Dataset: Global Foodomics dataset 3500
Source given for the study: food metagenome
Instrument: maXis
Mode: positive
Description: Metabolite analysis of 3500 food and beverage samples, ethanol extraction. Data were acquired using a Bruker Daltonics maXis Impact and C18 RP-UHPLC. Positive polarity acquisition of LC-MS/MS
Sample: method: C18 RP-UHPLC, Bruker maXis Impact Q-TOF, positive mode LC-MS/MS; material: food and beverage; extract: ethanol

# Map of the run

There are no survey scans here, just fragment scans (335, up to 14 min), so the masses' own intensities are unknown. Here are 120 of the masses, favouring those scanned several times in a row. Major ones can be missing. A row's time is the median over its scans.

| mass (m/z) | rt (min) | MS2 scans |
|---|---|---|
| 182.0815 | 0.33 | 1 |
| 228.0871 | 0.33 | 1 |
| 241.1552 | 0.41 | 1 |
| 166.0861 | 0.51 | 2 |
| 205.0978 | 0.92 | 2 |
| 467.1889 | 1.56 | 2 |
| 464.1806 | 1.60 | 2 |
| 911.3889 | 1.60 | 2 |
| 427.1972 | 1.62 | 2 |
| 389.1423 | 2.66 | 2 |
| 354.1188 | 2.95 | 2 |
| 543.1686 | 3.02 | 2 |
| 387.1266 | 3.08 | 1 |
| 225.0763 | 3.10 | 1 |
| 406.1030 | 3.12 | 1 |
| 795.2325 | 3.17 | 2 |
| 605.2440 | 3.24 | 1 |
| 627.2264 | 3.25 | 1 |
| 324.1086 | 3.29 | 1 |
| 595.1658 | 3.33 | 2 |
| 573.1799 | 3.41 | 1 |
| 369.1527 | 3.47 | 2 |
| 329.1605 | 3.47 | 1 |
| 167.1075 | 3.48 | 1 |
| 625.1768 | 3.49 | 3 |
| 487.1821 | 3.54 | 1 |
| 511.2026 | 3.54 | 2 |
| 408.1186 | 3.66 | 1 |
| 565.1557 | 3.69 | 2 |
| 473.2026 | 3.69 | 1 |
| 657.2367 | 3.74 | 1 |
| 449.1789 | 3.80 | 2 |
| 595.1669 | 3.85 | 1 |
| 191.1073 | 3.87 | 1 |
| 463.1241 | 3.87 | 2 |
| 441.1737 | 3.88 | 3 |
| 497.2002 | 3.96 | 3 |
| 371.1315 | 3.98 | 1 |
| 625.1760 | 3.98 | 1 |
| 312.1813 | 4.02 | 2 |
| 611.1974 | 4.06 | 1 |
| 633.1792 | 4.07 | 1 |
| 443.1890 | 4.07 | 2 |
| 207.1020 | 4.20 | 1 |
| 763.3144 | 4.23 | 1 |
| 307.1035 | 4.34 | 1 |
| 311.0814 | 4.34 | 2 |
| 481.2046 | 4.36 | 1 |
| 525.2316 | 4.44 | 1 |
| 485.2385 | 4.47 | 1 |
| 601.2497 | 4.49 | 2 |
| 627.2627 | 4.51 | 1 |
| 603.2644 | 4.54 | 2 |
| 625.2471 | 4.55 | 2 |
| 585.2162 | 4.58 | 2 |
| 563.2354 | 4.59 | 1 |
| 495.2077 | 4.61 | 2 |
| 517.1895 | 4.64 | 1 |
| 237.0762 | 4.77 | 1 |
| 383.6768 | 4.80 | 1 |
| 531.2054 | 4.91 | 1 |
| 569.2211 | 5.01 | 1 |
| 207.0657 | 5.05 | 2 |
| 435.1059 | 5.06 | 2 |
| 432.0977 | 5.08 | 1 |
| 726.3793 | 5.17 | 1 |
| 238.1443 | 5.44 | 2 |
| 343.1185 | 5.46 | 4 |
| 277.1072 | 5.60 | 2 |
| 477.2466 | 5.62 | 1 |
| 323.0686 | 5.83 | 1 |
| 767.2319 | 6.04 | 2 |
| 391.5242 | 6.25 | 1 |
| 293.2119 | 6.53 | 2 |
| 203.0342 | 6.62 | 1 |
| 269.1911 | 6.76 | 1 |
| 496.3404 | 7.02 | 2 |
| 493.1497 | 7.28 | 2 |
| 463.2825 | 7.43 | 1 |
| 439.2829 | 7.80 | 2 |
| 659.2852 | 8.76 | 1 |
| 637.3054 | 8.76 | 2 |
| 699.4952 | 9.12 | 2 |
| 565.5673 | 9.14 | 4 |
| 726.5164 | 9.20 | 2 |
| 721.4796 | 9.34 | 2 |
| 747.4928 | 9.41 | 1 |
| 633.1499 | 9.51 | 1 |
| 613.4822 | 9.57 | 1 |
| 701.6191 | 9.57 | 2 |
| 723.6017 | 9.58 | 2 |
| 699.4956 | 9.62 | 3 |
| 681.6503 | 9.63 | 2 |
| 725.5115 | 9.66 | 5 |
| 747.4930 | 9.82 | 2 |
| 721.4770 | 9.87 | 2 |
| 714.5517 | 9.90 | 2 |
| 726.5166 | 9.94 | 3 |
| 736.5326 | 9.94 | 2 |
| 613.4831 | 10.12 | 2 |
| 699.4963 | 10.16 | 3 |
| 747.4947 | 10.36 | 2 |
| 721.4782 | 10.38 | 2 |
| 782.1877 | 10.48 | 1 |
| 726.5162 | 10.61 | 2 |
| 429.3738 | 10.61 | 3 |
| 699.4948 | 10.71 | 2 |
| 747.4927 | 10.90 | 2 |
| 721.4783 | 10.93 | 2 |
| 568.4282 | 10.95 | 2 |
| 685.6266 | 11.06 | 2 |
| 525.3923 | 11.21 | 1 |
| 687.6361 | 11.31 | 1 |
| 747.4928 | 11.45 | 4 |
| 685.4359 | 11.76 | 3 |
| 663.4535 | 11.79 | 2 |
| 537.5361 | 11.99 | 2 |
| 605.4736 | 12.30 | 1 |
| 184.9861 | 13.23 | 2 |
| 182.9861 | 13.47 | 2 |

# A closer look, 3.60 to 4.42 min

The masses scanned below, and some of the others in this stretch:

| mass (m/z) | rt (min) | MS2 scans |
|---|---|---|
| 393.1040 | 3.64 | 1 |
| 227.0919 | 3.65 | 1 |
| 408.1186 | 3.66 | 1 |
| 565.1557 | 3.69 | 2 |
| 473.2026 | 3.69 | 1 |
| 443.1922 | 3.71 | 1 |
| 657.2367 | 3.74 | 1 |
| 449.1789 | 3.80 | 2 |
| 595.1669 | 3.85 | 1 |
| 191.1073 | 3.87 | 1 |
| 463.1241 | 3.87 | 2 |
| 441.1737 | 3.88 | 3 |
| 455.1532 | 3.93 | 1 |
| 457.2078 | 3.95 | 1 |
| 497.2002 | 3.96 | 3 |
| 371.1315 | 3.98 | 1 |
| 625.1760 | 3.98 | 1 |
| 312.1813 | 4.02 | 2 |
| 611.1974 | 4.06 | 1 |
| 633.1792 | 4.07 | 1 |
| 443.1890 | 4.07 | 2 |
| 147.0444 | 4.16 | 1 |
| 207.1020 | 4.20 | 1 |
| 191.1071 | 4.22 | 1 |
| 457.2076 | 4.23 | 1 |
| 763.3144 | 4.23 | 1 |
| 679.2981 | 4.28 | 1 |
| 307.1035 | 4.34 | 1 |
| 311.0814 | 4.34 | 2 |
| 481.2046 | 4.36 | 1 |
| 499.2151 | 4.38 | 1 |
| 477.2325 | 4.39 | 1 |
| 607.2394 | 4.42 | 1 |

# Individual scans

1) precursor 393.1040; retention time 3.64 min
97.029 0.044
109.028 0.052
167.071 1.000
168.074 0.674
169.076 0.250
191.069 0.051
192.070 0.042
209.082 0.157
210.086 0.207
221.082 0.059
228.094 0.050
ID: Ion formula C15H21O12+; adduct and structure open. This scan alone may not settle the call. Confidence 0.91.
Annotated peaks:
- 97.029 C5H5O2+
- 109.028 C6H5O2+
- 167.071 C9H11O3+
- 209.082 C11H13O4+
- 221.082 C12H13O4+

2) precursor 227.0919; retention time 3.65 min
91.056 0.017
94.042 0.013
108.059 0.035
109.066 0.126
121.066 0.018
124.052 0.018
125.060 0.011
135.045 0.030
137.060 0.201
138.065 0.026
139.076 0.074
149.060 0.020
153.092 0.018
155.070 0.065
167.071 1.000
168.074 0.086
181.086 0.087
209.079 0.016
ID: C11H15O5+; most likely C11H14O5 as [M+H]+. No structure assigned. Confidence 0.89.
Annotated peaks:
- 109.066 C7H9O+
- 137.060 C8H9O2+ (C3H6O3 lost)
- 139.076 C8H11O2+ (C3H4O3 lost)
- 155.070 C8H11O3+ (C3H4O2 lost)
- 167.071 C9H11O3+ (C2H4O2 lost)
- 181.086 C10H13O3+ (CH2O2 lost)

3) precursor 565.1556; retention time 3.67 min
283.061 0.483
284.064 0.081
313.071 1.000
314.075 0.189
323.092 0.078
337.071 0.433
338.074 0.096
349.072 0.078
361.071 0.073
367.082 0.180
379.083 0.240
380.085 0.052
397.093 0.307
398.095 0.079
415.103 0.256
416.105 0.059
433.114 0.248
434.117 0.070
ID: C26H29O14+; most likely C26H28O14 as [M+H]+. No structure assigned. Confidence 0.94.
Annotated peaks:
- 283.061 C16H11O5+
- 313.071 C17H13O6+
- 323.092 C19H15O5+
- 337.071 C19H13O6+
- 367.082 C20H15O7+
- 397.093 C21H17O8+
- 415.103 C21H19O9+
- 433.114 C21H21O10+
Candidates for C26H28O14 [M+H]+, with the chance of each:
- 0.34 O=c1cc(-c2ccc(O)cc2)oc2c(C3OC(CO)C(O)C(O)C3OC3OCC(O)C(O)C3O)c(O)cc(O)c12
- 0.13 Isovitexin 2''-O-arabinoside, O=c1cc(-c2ccc(O)cc2)oc2cc(O)c(C3OC(CO)C(O)C(O)C3OC3OCC(O)C(O)C3O)c(O)c12
- 0.53 other

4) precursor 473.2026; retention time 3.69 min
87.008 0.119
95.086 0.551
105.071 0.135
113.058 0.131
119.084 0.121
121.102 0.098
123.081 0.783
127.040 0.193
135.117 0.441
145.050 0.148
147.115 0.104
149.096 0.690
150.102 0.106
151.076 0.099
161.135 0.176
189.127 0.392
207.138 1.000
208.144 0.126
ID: C22H33O11+; most likely C22H32O11 as [M+H]+. No structure assigned. Confidence 0.91.
Annotated peaks:
- 87.008 C3H3O3+
- 95.086 C7H11+
- 105.071 C8H9+
- 121.102 C9H13+
- 123.081 C8H11O+
- 127.040 C6H7O3+
- 135.117 C10H15+
- 145.050 C6H9O4+
- 149.096 C10H13O+
- 151.076 C9H11O2+
- 207.138 C13H19O2+

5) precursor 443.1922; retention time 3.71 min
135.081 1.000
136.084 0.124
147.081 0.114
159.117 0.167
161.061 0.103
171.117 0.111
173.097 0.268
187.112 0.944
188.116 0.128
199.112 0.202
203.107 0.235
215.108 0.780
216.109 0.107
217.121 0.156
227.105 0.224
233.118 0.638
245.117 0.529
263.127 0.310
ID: C21H31O10+; most likely C21H30O10 as [M+H]+. No structure assigned. Confidence 0.99.
Annotated peaks:
- 135.081 C9H11O+
- 147.081 C10H11O+
- 159.117 C12H15+
- 161.061 C10H9O2+
- 171.117 C13H15+
- 173.097 C12H13O+
- 187.112 C13H15O+
- 199.112 C14H15O+
- 203.107 C13H15O2+
- 215.108 C14H15O2+
- 233.118 C14H17O3+
- 245.117 C15H17O3+
Candidates for C21H30O10 [M+H]+, with the chance of each:
- 0.08 CC(C=CC1(O)C(C)=CC(=O)CC1(C)COC1OC(CO)C(O)C(O)C1O)=CC(=O)O
- 0.05 CC(C=CC1(O)C(COC2OC(CO)C(O)C(O)C2O)=CC(=O)CC1(C)C)=CC(=O)O
- 0.87 other

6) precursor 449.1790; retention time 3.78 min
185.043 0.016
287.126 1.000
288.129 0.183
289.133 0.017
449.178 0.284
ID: C21H30NaO9+; most likely C21H30O9 as [M+Na]+. No structure assigned. Confidence 0.93.
Annotated peaks:
- 287.126 C15H20NaO4+
- 449.178 C21H30NaO9+ (precursor)

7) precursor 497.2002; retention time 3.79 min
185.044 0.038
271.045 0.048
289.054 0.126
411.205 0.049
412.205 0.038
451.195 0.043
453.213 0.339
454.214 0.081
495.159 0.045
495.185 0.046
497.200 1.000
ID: C22H34NaO11+; most likely C22H34O11 as [M+Na]+. No structure assigned. Confidence 0.93.
Annotated peaks:
- 289.054 C9H14NaO9+
- 451.195 C21H32NaO9+ (CH2O2 lost)
- 453.213 C21H34NaO9+ (CO2 lost)
- 497.200 C22H34NaO11+ (precursor)

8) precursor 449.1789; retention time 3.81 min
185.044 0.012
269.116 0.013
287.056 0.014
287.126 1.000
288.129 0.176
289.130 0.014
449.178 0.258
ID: C21H30NaO9+; most likely C21H30O9 as [M+Na]+. No structure assigned. Confidence 0.93.
Annotated peaks:
- 287.126 C15H20NaO4+
- 449.178 C21H30NaO9+ (precursor)

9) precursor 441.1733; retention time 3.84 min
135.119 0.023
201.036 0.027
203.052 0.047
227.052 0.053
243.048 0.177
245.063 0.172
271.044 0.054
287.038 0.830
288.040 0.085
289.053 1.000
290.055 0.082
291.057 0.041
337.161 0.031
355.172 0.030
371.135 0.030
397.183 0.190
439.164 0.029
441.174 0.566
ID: C19H30NaO10+; most likely C19H30O10 as [M+Na]+. No structure assigned. Confidence 0.98.
Annotated peaks:
- 243.048 C8H12NaO7+
- 271.044 C9H12NaO8+
- 287.038 C9H12NaO9+
- 289.053 C9H14NaO9+
- 441.174 C19H30NaO10+ (precursor)

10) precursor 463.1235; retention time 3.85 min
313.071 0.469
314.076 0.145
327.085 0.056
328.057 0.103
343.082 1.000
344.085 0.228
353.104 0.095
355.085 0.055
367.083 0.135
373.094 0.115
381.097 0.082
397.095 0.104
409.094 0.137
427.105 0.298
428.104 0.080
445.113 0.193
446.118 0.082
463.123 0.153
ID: Tentative: Scoparin (C22H22O11, [M+H]+), c1(-c2ccc(O)c(OC)c2)cc(=O)c2c(O)cc(O)c(C3OC(CO)C(O)C(O)C3O)c2o1, or a close isomer. The spectrum does not separate it from Isoscoparin (COc1cc(-c2cc(=O)c3c(O)c(C4OC(CO)C(O)C(O)C4O)c(O)cc3o2)ccc1O).
Annotated peaks:
- 313.071 C17H13O6+
- 343.082 C18H15O7+
- 353.104 C20H17O6+
- 367.083 C20H15O7+
- 373.094 C19H17O8+ (C3H6O3 lost)
- 381.097 C21H17O7+
- 409.094 C22H17O8+ (3 H2O lost)
- 427.105 C22H19O9+ (2 H2O lost)
- 445.113 C22H21O10+ (H2O lost)
- 463.123 C22H23O11+ (precursor)

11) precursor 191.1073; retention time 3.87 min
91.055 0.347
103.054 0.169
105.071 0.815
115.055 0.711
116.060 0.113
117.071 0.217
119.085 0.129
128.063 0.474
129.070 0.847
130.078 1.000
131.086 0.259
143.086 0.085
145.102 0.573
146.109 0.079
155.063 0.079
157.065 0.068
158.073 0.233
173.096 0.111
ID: C12H15O2+; most likely C12H14O2 as [M+H]+. No structure assigned. Confidence 0.95.
Annotated peaks:
- 91.055 C7H7+
- 103.054 C8H7+ (C4H8O2 lost)
- 105.071 C8H9+ (C4H6O2 lost)
- 115.055 C9H7+ (C3H8O2 lost)
- 117.071 C9H9+ (C3H6O2 lost)
- 119.085 C9H11+ (C3H4O2 lost)
- 128.063 C10H8+•
- 129.070 C10H9+ (C2H6O2 lost)
- 130.078 C10H10+•
- 131.086 C10H11+ (C2H4O2 lost)
- 143.086 C11H11+ (CH4O2 lost)
- 145.102 C11H13+ (CH2O2 lost)
- 157.065 C11H9O+
- 158.073 C11H10O+•
- 173.096 C12H13O+ (H2O lost)
Candidates for C12H14O2 [M+H]+, with the chance of each:
- 0.07 3,3,4,7-tetramethyl-2-benzofuran-1-one, Cc1ccc(C)c2c1C(=O)OC2(C)C
- 0.07 3,3,5,7-tetramethyl-2-benzofuran-1-one, Cc1cc(C)c2c(c1)C(C)(C)OC2=O
- 0.06 Cc1ccc(C)c2c1CC(C)OC2=O (in silico)
- 0.80 other

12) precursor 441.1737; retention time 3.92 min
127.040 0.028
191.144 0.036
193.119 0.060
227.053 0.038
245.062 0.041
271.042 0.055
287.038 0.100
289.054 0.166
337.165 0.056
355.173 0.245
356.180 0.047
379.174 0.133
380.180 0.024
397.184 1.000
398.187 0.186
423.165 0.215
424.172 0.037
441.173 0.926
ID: C19H30NaO10+; most likely C19H30O10 as [M+Na]+. No structure assigned. Confidence 0.97.
Annotated peaks:
- 287.038 C9H12NaO9+
- 289.054 C9H14NaO9+
- 355.173 C16H28NaO7+ (C3H2O3 lost)
- 379.174 C18H28NaO7+ (CH2O3 lost)
- 397.184 C18H30NaO8+ (CO2 lost)
- 423.165 C19H28NaO9+ (H2O lost)
- 441.173 C19H30NaO10+ (precursor)
Candidates for C19H30O10 [M+Na]+, with the chance of each:
- 0.12 CC(C)C1=CC(OC2OC(COC(=O)CC(=O)O)C(O)C(O)C2O)C(C)(O)CC1
- 0.08 C=CC(C)(O)CCC=C(C)COC1OC(COC(=O)CC(=O)O)C(O)C(O)C1O (in silico)
- 0.80 other

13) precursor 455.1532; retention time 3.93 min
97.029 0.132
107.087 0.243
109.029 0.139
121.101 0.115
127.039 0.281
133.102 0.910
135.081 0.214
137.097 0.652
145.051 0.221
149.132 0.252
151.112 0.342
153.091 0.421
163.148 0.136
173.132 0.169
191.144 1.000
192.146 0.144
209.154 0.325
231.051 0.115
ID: Fragments with one fitting formula: 151.112 C10H15O+, 137.097 C9H13O+, 135.081 C9H11O+, 133.102 C10H13+, 127.039 C6H7O3+, 121.101 C9H13+, 109.029 C6H5O2+, 107.087 C8H11+, 97.029 C5H5O2+. Ranked ion formulas (unconfirmed): C19H28NaO11+, score 0.44.

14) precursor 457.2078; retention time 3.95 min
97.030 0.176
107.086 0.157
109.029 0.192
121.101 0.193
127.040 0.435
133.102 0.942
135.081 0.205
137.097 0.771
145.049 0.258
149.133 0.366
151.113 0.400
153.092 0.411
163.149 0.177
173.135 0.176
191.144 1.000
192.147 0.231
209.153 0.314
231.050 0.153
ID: C22H33O10+; most likely C22H32O10 as [M+H]+. No structure assigned. Confidence 0.93. Likely class: Fatty Acyls.
Annotated peaks:
- 97.030 C5H5O2+
- 107.086 C8H11+
- 109.029 C6H5O2+
- 121.101 C9H13+
- 127.040 C6H7O3+
- 133.102 C10H13+
- 135.081 C9H11O+
- 137.097 C9H13O+
- 149.133 C11H17+
- 151.113 C10H15O+
- 153.092 C9H13O2+
- 163.149 C12H19+
- 191.144 C13H19O+
- 209.153 C13H21O2+
- 231.050 C9H11O7+
Candidates for C22H32O10 [M+H]+, with the chance of each:
- 0.19 CC1=CC(=O)CC(C)(C)C1C=CC(C)OC1OC(COC(=O)CC(=O)O)C(O)C(O)C1O (in silico)
- 0.81 other

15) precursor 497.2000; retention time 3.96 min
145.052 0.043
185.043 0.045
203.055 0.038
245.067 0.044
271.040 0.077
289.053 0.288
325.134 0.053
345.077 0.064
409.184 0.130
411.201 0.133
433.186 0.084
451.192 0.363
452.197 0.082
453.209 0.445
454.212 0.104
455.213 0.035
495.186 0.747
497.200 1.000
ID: C22H34NaO11+; most likely C22H34O11 as [M+Na]+. No structure assigned.

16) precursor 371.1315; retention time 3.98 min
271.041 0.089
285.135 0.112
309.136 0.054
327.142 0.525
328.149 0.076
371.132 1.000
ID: C15H24NaO9+; most likely C15H24O9 as [M+Na]+. No structure assigned. Confidence 0.95.
Annotated peaks:
- 285.135 C14H21O6+ (CH3NaO3 lost)
- 327.142 C14H24NaO7+ (CO2 lost)
- 371.132 C15H24NaO9+ (precursor)
Candidates for C15H24O9 [M+Na]+, with the chance of each:
- 0.45 CCC=CCCOC1OC(COC(=O)CC(=O)O)C(O)C(O)C1O
- 0.55 other

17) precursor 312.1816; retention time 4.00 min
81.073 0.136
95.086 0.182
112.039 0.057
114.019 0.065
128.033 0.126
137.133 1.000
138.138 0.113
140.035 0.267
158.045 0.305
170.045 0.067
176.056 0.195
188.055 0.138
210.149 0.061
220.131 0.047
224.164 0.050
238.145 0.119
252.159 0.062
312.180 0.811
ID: C16H26NO5+; most likely C16H25NO5 as [M+H]+. No structure assigned. Confidence 0.75.
Annotated peaks:
- 95.086 C7H11+
- 112.039 C5H6NO2+
- 114.019 C4H4NO3+
- 137.133 C10H17+
- 140.035 C6H6NO3+
- 158.045 C6H8NO4+
- 170.045 C7H8NO4+
- 176.056 C6H10NO5+
- 210.149 C12H20NO2+
- 238.145 C13H20NO3+ (C3H6O2 lost)
- 312.180 C16H26NO5+ (precursor)

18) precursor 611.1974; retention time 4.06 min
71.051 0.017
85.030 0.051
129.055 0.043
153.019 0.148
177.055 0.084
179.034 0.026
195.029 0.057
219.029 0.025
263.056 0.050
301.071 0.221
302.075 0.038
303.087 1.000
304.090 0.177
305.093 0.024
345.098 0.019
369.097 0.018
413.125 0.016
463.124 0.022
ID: Hesperidin, C28H34O15, [M+H]+, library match (level 2). SMILES COc1ccc(C2CC(=O)c3c(O)cc(OC4OC(COC5OC(C)C(O)C(O)C5O)C(O)C(O)C4O)cc3O2)cc1O The spectrum does not separate it from Neohesperidin (COc1ccc(C2CC(=O)c3c(O)cc(OC4OC(CO)C(O)C(O)C4OC4OC(C)C(O)C(O)C4O)cc3O2)cc1O).
Annotated peaks:
- 85.030 C4H5O2+
- 129.055 C6H9O3+
- 153.019 C7H5O4+
- 177.055 C10H9O3+
- 179.034 C9H7O4+
- 195.029 C9H7O5+
- 219.029 C11H7O5+
- 263.056 C13H11O6+
- 301.071 C16H13O6+
- 303.087 C16H15O6+
- 345.098 C18H17O7+
- 369.097 C20H17O7+
- 413.125 C22H21O8+

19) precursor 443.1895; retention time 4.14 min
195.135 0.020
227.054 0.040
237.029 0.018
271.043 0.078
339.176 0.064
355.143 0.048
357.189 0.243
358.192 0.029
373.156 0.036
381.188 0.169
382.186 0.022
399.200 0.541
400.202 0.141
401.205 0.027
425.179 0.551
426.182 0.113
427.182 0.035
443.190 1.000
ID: C19H32NaO10+; most likely C19H32O10 as [M+Na]+. No structure assigned. Confidence 0.98.
Annotated peaks:
- 227.054 C8H12NaO6+
- 271.043 C9H12NaO8+
- 357.189 C16H30NaO7+ (C3H2O3 lost)
- 381.188 C18H30NaO7+ (CH2O3 lost)
- 399.200 C18H32NaO8+ (CO2 lost)
- 425.179 C19H30NaO9+ (H2O lost)
- 443.190 C19H32NaO10+ (precursor)

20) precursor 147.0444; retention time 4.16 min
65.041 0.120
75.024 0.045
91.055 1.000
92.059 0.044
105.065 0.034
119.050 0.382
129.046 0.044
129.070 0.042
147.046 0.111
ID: Ion formula C9H7O2+; adduct and structure open. Confidence 1.00.
Annotated peaks:
- 91.055 C7H7+ (C2O2 lost)
- 119.050 C8H7O+ (CO lost)
- 147.046 C9H7O2+ (precursor)

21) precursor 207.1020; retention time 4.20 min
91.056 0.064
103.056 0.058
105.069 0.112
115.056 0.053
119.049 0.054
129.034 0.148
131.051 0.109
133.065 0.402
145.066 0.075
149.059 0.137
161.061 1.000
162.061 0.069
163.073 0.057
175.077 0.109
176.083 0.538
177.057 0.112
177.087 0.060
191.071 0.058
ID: Ion formula probably C12H15O3+. May be an in-source fragment. Confidence 0.83.
Annotated peaks:
- 105.069 C8H9+
- 115.056 C9H7+ (C3H8O3 lost)
- 119.049 C8H7O+ (C4H8O2 lost)
- 129.034 C9H5O+
- 133.065 C9H9O+ (C3H6O2 lost)
- 145.066 C10H9O+ (C2H6O2 lost)
- 149.059 C9H9O2+ (C3H6O lost)
- 161.061 C10H9O2+ (C2H6O lost)
- 176.083 C11H12O2+•
- 191.071 C11H11O3+ (CH4 lost)

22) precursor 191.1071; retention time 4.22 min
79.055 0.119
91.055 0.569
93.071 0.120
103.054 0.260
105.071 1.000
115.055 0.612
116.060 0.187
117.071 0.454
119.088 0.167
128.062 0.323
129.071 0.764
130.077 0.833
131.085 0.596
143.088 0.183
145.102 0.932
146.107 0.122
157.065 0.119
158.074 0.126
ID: C12H15O2+; most likely C12H14O2 as [M+H]+. No structure assigned. Confidence 0.94.
Annotated peaks:
- 79.055 C6H7+
- 91.055 C7H7+
- 93.071 C7H9+ (C5H6O2 lost)
- 103.054 C8H7+ (C4H8O2 lost)
- 105.071 C8H9+ (C4H6O2 lost)
- 115.055 C9H7+ (C3H8O2 lost)
- 117.071 C9H9+ (C3H6O2 lost)
- 128.062 C10H8+•
- 129.071 C10H9+ (C2H6O2 lost)
- 130.077 C10H10+•
- 145.102 C11H13+ (CH2O2 lost)
- 157.065 C11H9O+
- 158.074 C11H10O+•
Candidates for C12H14O2 [M+H]+, with the chance of each:
- 0.07 3,3,4,7-tetramethyl-2-benzofuran-1-one, Cc1ccc(C)c2c1C(=O)OC2(C)C
- 0.07 3,3,5,7-tetramethyl-2-benzofuran-1-one, Cc1cc(C)c2c(c1)C(C)(C)OC2=O
- 0.06 Cc1ccc(C)c2c1CC(C)OC2=O (in silico)
- 0.80 other

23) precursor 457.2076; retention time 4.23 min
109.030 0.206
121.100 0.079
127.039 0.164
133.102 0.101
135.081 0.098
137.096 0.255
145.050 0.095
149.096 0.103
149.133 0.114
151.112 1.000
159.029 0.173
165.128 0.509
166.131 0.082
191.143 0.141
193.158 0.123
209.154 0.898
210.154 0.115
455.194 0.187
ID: C22H33O10+; most likely C22H32O10 as [M+H]+. No structure assigned. Confidence 0.94.
Annotated peaks:
- 127.039 C6H7O3+
- 133.102 C10H13+
- 135.081 C9H11O+
- 137.096 C9H13O+
- 145.050 C6H9O4+
- 149.096 C10H13O+
- 149.133 C11H17+
- 151.112 C10H15O+
- 159.029 C6H7O5+
- 165.128 C11H17O+
- 193.158 C13H21O+
- 209.154 C13H21O2+
Candidates for C22H32O10 [M+H]+, with the chance of each:
- 0.15 CC1=CC(=O)CC(C)(C)C1C=CC(C)OC1OC(COC(=O)CC(=O)O)C(O)C(O)C1O (in silico)
- 0.85 other

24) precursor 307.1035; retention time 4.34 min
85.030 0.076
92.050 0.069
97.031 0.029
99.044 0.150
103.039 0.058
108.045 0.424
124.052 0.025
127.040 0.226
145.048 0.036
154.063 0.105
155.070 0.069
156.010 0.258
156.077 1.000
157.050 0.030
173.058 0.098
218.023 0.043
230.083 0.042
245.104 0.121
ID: Ion formula probably C12H19O9+. This scan alone may not settle the call.

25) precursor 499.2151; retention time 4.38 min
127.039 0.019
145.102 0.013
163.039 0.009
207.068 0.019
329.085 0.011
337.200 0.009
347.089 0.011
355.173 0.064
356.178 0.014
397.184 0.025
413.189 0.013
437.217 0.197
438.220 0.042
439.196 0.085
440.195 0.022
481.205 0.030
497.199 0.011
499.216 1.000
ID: C22H36NaO11+; most likely C22H36O11 as [M+Na]+. No structure assigned. Confidence 0.98. Likely class: Saccharolipids.
Annotated peaks:
- 127.039 C6H7O3+
- 145.102 C11H13+
- 163.039 C9H7O3+
- 329.085 C12H18NaO9+
- 337.200 C17H30NaO5+
- 355.173 C16H28NaO7+
- 397.184 C18H30NaO8+
- 437.217 C21H34NaO8+ (CH2O3 lost)
- 439.196 C20H32NaO9+ (C2H4O2 lost)
- 481.205 C22H34NaO10+ (H2O lost)
- 499.216 C22H36NaO11+ (precursor)
Candidates for C22H36O11 [M+Na]+, with the chance of each:
- 0.21 CC(O)(CC(=O)O)CC(=O)OCC1OC(OC2CC3C(O)CC2(C)C3(C)C)C(O)C(O)C1O
- 0.79 other

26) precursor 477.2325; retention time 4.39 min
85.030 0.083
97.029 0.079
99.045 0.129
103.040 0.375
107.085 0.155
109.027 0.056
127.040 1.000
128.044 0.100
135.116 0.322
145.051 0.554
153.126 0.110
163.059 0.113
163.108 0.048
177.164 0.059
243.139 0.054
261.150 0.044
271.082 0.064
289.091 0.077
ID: Elutes with scan 25, and together they fit one molecule, C22H36O11, as [M+Na]+ there and [M+H]+ here. The ion is then C22H37O11+.
Annotated peaks:
- 97.029 C5H5O2+
- 103.040 C4H7O3+
- 107.085 C8H11+
- 127.040 C6H7O3+
- 145.051 C6H9O4+
- 177.164 C13H21+
- 243.139 C16H19O2+
- 261.150 C16H21O3+
- 271.082 C12H15O7+

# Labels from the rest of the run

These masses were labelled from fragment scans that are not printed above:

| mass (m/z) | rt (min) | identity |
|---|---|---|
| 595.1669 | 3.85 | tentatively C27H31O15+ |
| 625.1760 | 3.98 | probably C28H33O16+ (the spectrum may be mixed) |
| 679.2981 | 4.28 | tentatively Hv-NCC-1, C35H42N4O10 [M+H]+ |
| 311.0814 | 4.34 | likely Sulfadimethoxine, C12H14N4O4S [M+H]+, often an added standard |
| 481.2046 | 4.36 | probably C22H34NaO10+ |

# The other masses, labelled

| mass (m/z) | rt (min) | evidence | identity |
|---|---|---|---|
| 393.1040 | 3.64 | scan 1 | probably C15H21O12+ |
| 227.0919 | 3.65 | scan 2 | probably C11H14O5 [M+H]+ |
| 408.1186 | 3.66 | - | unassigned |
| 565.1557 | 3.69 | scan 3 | probably C26H28O14 [M+H]+ |
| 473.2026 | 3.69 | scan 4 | probably C22H32O11 [M+H]+ |
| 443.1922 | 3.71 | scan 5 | probably C21H30O10 [M+H]+ |
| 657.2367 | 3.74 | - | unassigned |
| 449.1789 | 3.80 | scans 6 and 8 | probably C21H30O9 [M+Na]+ |
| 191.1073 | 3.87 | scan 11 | probably C12H14O2 [M+H]+ |
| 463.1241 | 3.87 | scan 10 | tentatively Scoparin or an isomer, C22H22O11 [M+H]+ |
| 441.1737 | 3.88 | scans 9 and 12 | probably C19H30O10 [M+Na]+ |
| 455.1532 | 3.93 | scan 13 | unassigned |
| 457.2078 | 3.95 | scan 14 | probably C22H32O10 [M+H]+ |
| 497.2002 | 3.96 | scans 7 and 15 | probably C22H34O11 [M+Na]+ |
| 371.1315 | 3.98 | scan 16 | probably C15H24O9 [M+Na]+ |
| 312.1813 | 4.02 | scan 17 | probably C16H25NO5 [M+H]+ |
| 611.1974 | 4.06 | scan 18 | putatively Hesperidin or an isomer, C28H34O15 [M+H]+ |
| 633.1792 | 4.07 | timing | probably [M+Na]+ of the molecule that gives 611.1974 (putatively Hesperidin or an isomer) |
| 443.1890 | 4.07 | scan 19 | probably C19H32O10 [M+Na]+ |
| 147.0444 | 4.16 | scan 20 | C9H7O2+ |
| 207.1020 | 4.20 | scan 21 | tentatively C12H15O3+ |
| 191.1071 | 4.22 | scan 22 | probably C12H14O2 [M+H]+ |
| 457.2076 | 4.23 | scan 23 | probably C22H32O10 [M+H]+ |
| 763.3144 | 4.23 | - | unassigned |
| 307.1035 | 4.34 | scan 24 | tentatively C12H19O9+ |
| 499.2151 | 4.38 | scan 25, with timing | probably [M+Na]+ of the molecule that gives 477.2325 (C22H36O11) |
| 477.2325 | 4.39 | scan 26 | probably C22H36O11 [M+H]+ |
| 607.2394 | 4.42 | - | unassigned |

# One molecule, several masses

- At 4.06 min, 2 masses probably come from one molecule, putatively Hesperidin or an isomer (C28H34O15): 611.1974 [M+H]+ and 633.1792 [M+Na]+.
- At 4.39 min, 2 masses probably come from one molecule, C22H36O11: 477.2325 [M+H]+ and 499.2151 [M+Na]+.